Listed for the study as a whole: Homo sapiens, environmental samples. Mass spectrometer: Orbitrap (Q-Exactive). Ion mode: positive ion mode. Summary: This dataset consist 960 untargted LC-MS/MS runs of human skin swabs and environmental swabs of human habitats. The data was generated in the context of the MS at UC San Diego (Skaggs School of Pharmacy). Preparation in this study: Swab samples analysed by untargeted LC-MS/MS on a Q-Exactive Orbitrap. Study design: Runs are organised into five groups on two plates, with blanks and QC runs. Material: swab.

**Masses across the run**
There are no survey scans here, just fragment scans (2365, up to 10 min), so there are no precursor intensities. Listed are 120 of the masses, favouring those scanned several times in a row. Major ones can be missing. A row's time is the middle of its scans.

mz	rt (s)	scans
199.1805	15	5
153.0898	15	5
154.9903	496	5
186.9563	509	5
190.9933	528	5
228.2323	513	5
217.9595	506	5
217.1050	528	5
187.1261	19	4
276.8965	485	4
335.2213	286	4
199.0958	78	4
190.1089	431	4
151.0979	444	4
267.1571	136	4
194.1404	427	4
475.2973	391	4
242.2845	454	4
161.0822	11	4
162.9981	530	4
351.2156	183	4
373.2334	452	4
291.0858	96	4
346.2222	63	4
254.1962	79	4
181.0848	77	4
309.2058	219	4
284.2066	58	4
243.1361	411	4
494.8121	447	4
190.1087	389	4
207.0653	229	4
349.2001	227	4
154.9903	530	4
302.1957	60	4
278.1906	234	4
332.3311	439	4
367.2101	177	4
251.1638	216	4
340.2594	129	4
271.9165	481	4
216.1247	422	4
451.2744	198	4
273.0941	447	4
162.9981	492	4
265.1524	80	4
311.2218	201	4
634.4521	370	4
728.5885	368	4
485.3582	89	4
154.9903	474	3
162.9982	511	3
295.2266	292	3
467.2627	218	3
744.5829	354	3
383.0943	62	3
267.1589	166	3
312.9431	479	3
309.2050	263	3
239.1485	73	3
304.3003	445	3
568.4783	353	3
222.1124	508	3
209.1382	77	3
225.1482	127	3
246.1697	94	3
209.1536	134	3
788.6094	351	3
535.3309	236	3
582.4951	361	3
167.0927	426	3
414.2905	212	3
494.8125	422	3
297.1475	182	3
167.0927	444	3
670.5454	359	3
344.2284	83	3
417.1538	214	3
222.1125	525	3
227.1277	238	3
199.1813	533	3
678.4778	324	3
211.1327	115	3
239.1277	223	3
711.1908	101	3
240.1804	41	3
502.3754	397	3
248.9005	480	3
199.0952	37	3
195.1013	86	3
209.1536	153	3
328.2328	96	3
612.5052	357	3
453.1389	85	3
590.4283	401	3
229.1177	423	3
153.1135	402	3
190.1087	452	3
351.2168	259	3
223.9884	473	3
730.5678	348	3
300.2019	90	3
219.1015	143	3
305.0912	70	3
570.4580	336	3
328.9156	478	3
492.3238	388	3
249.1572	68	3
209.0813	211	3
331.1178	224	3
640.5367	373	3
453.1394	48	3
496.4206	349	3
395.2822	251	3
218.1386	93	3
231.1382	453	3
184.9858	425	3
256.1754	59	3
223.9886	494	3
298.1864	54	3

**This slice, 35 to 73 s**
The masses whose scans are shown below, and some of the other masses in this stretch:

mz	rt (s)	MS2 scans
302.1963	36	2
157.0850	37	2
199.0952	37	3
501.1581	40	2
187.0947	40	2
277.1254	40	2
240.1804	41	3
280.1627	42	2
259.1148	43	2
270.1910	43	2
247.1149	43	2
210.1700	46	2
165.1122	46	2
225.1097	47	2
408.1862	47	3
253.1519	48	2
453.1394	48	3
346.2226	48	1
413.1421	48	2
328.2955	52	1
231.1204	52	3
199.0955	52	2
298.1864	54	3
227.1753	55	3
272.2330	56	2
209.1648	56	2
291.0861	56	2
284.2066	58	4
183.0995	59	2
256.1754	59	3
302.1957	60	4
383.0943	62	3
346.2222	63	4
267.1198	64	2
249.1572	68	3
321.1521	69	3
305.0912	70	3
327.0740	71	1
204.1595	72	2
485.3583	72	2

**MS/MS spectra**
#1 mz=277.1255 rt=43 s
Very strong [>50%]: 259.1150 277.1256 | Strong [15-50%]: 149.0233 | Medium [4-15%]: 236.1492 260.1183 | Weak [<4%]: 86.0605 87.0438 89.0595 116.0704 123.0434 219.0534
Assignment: C10H22NaO7+; most likely C10H22O7 as [M+Na]+. No structure assigned.
Peak assignments:
259.1150 C10H20NaO6+ loss of H2O
277.1256 C10H22NaO7+ precursor

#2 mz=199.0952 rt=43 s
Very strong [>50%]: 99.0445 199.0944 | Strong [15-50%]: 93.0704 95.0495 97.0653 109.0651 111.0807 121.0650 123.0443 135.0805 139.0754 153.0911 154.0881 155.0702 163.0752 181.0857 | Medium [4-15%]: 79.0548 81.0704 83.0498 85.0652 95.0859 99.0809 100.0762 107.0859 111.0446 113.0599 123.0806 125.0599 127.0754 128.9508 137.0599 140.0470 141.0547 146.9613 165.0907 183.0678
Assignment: Neutral losses: H2O to 181.0857, 2 H2O to 163.0752, C2H4O2 to 139.0754, CH2O2 + H2O to 135.0805. Fragments with one fitting formula: 125.0599 C7H9O2+, 123.0443 C7H7O2+, 121.0650 C8H9O+, 113.0599 C6H9O2+, 111.0807 C7H11O+, 111.0446 C6H7O2+, 109.0651 C7H9O+, 107.0859 C8H11+, 99.0809 C6H11O+, 99.0445 C5H7O2+, 97.0653 C6H9O+, 95.0859 C7H11+, 95.0495 C6H7O+, 93.0704 C7H9+, 85.0652 C5H9O+, 83.0498 C5H7O+, 81.0704 C6H9+, 79.0548 C6H7+. Formula: undetermined. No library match.

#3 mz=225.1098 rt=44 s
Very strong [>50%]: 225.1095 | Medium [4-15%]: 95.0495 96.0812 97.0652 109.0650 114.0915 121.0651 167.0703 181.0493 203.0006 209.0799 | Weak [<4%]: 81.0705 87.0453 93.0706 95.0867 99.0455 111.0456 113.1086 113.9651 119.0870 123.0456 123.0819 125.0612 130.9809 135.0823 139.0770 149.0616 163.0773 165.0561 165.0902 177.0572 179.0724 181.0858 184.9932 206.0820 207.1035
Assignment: C10H18NaO4+; most likely C10H18O4 as [M+Na]+. No structure assigned.

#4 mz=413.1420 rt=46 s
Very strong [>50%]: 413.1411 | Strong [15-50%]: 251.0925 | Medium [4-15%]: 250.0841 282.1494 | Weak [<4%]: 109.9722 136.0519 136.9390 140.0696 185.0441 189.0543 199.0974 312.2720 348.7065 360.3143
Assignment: C17H26NaO10+; most likely C17H26O10 as [M+Na]+. No structure assigned. A better scan would help confirm this.
Peak assignments:
136.0519 C8H8O2+•
185.0441 C8H9O5+
189.0543 C11H9O3+
199.0974 C10H15O4+
251.0925 C13H15O5+
413.1411 C17H26NaO10+ precursor
Candidates for C17H26O10 [M+Na]+, with the chance of each:
COc1cc(CC(O)CO)cc(OC)c1OC1OC(CO)C(O)C(O)C1O: 43%
not listed: 57%

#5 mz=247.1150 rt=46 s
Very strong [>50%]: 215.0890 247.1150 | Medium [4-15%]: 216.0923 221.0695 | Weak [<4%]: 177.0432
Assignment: Best ion formula, uncertain: C9H20NaO6+. A better scan would help confirm this.
Peak assignments:
215.0890 C8H16NaO5+ loss of CH4O
247.1150 C9H20NaO6+ precursor

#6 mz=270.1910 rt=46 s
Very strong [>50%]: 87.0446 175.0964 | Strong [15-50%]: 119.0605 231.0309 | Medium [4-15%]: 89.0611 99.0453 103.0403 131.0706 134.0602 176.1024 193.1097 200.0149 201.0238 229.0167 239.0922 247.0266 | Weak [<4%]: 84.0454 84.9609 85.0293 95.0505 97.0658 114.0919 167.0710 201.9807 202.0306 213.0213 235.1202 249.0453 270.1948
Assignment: C11H28NO6+; most likely C11H24O6 as [M+NH4]+. No structure assigned. A better scan would help confirm this.
Peak assignments:
87.0446 C4H7O2+
131.0706 C6H11O3+
175.0964 C8H15O4+

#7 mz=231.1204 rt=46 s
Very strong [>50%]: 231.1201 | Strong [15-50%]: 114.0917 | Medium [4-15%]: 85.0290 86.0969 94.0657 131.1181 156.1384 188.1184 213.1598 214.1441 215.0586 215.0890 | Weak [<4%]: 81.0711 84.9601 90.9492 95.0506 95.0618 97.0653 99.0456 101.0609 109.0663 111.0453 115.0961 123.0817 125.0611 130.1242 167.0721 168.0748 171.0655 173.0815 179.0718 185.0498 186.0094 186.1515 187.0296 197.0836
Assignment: Fragments with one fitting formula: 114.0917 C6H12NO+, 94.0657 C6H8N+, 86.0969 C5H12N+. Commonly read as 86.0969 (leucine or isoleucine immonium), though other structures fit. Formula: undetermined. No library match.

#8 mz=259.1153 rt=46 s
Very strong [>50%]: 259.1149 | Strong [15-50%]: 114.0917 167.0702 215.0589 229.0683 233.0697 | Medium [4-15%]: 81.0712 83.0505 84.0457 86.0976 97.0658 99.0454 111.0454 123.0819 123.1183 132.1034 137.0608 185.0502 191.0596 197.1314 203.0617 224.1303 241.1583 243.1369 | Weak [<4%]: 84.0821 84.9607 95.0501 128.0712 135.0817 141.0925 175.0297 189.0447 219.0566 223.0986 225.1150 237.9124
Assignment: Fragments with one fitting formula: 128.0712 C6H10NO2+, 114.0917 C6H12NO+, 95.0501 C6H7O+. Formula: undetermined. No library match.

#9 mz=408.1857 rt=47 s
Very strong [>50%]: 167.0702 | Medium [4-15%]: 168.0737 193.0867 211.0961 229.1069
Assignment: Elutes with scan 4, and the two masses fit one molecule, C17H26O10, as [M+Na]+ there and [M+NH4]+ here. Tentatively COc1cc(CC(O)CO)cc(OC)c1OC1OC(CO)C(O)C(O)C1O or a related isomer (C17H26O10, [M+NH4]+).
Peak assignments:
167.0702 C9H11O3+
193.0867 C11H13O3+
211.0961 C11H15O4+
229.1069 C11H17O5+

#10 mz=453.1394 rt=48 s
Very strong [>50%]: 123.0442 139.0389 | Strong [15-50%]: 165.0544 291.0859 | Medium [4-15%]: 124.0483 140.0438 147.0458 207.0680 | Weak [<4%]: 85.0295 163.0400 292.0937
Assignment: Tentatively Catechin 7-O-glucopyranoside, OCC1OC(Oc2cc(O)c3c(c2)OC(c2ccc(O)c(O)c2)C(O)C3)C(O)C(O)C1O or a related isomer (C21H24O11, [M+H]+).
Peak assignments:
123.0442 C7H7O2+
139.0389 C7H7O3+
165.0544 C9H9O3+
291.0859 C15H15O6+

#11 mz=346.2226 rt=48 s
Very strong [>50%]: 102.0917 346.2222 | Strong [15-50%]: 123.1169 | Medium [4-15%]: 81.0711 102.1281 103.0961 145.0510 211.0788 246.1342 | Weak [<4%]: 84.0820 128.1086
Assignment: C17H32NO6+; most likely C17H31NO6 as [M+H]+. No structure assigned. A better scan would help confirm this.
Peak assignments:
102.0917 C5H12NO+
102.1281 C6H16N+
123.1169 C9H15+
246.1342 C11H20NO5+
346.2222 C17H32NO6+ precursor
Candidates for C17H31NO6 [M+H]+, with the chance of each:
CC1(C)CC(O)CC(C)(C)N1CCOC(=O)CCC(=O)OCCO (in silico): 15%
COC(=O)CC(OCCN1C(C)(C)CC(O)CC1(C)C)C(=O)OC: 4%
not listed: 81%

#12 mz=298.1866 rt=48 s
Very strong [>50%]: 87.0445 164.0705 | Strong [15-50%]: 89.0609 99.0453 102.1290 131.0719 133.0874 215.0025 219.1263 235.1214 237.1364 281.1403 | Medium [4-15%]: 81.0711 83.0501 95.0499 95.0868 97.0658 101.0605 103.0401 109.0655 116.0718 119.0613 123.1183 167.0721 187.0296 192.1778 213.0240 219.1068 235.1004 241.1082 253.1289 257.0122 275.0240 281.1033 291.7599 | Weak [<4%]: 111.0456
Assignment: Composition C12H28NO7+; not identified further. A better scan would help confirm this.

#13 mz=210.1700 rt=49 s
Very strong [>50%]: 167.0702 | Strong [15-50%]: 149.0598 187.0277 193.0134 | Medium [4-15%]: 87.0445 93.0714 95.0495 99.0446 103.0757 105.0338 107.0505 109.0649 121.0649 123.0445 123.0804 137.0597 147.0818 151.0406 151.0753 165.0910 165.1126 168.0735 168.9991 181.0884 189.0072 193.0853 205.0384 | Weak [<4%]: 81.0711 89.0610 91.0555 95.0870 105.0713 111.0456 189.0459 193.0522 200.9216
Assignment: Formula: undetermined. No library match.

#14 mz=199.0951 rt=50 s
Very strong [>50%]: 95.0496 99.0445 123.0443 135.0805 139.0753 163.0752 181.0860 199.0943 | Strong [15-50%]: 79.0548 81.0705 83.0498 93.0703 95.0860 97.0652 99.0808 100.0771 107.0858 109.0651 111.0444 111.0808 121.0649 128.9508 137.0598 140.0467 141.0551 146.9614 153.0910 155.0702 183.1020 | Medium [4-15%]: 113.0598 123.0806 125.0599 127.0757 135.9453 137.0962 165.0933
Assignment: Neutral losses: H2O to 181.0860, 2 H2O to 163.0752, C2H4O2 to 139.0753, CH2O2 + H2O to 135.0805. Fragments with one fitting formula: 141.0551 C7H9O3+, 127.0757 C7H11O2+, 125.0599 C7H9O2+, 123.0806 C8H11O+, 123.0443 C7H7O2+, 121.0649 C8H9O+, 111.0808 C7H11O+, 111.0444 C6H7O2+, 109.0651 C7H9O+, 107.0858 C8H11+, 99.0808 C6H11O+, 99.0445 C5H7O2+, 97.0652 C6H9O+, 95.0860 C7H11+, 95.0496 C6H7O+, 93.0703 C7H9+, 79.0548 C6H7+. Formula: undetermined. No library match.

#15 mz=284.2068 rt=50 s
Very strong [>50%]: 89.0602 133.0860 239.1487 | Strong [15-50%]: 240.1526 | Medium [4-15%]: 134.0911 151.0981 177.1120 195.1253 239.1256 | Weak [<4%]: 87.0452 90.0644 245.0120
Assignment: Tentatively 3,6,9,12,15-Pentaoxaheptadecan-1-ol, CCOCCOCCOCCOCCOCCO (C12H26O6, [M+NH4]+). Likely class: Organooxygen compounds.
Peak assignments:
89.0602 C4H9O2+
133.0860 C6H13O3+
239.1487 C10H23O6+ loss of C2H7N
Candidates for C12H26O6 [M+NH4]+, with the chance of each:
3,6,9,12,15-Pentaoxaheptadecan-1-ol, CCOCCOCCOCCOCCOCCO: 54%
not listed: 46%

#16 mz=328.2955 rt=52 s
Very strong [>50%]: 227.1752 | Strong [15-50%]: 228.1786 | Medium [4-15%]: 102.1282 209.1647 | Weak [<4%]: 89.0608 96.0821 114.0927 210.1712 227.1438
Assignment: Fragments with one fitting formula: 102.1282 C6H16N+. Ranked ion formulas (unconfirmed): C18H38N3O2+ 0.28. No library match.

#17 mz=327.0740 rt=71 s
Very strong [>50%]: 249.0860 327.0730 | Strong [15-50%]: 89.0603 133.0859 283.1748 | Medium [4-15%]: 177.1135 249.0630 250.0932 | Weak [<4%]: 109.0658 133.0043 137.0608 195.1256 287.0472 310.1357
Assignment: Best ion formula, uncertain: C9H22NaO7P2+. Another ion of the same compound would help confirm this.

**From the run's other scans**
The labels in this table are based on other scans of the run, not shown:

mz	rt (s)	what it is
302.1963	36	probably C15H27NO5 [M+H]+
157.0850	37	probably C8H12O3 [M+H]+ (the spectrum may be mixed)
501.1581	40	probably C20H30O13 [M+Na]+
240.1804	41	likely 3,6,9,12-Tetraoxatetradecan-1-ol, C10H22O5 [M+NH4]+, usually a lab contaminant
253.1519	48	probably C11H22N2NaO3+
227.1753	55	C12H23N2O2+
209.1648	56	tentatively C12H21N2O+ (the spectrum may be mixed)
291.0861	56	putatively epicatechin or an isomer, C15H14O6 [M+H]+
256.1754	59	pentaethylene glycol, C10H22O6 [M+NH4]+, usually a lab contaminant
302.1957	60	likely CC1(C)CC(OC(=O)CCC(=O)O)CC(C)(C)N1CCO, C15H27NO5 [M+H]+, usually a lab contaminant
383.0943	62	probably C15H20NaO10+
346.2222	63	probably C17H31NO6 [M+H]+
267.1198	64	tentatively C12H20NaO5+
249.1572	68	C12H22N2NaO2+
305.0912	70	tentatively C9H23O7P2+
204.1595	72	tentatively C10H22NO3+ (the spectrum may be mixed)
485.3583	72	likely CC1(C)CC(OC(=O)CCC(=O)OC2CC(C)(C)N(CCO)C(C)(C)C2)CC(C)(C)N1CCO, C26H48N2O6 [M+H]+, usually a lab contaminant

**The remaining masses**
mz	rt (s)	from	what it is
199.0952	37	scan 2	unassigned
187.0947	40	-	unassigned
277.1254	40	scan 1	probably C10H22O7 [M+Na]+
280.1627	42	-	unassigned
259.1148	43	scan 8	unassigned
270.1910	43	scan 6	probably C11H24O6 [M+NH4]+
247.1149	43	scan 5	tentatively C9H20NaO6+
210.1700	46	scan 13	unassigned
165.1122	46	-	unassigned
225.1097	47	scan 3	probably C10H18O4 [M+Na]+
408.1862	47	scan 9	tentatively COc1cc(CC(O)CO)cc(OC)c1OC1OC(CO)C(O)C(O)C1O or an isomer, C17H26O10 [M+NH4]+
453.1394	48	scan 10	tentatively Catechin 7-O-glucopyranoside or an isomer, C21H24O11 [M+H]+
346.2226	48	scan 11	probably C17H31NO6 [M+H]+
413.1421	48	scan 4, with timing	probably [M+Na]+ of the molecule that gives 408.1862 (tentatively COc1cc(CC(O)CO)cc(OC)c1OC1OC(CO)C(O)C(O)C1O or an isomer)
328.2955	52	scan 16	unassigned
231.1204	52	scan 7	unassigned
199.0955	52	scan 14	unassigned
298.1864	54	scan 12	probably C12H28NO7+
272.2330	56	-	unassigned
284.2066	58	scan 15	tentatively 3,6,9,12,15-Pentaoxaheptadecan-1-ol, C12H26O6 [M+NH4]+, usually a lab contaminant
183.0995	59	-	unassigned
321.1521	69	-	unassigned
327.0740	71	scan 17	tentatively C9H22NaO7P2+

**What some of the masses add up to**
- At 47 s, 2 masses probably come from one molecule, tentatively COc1cc(CC(O)CO)cc(OC)c1OC1OC(CO)C(O)C(O)C1O or an isomer (C17H26O10): 408.1862 [M+NH4]+ and 413.1421 [M+Na]+.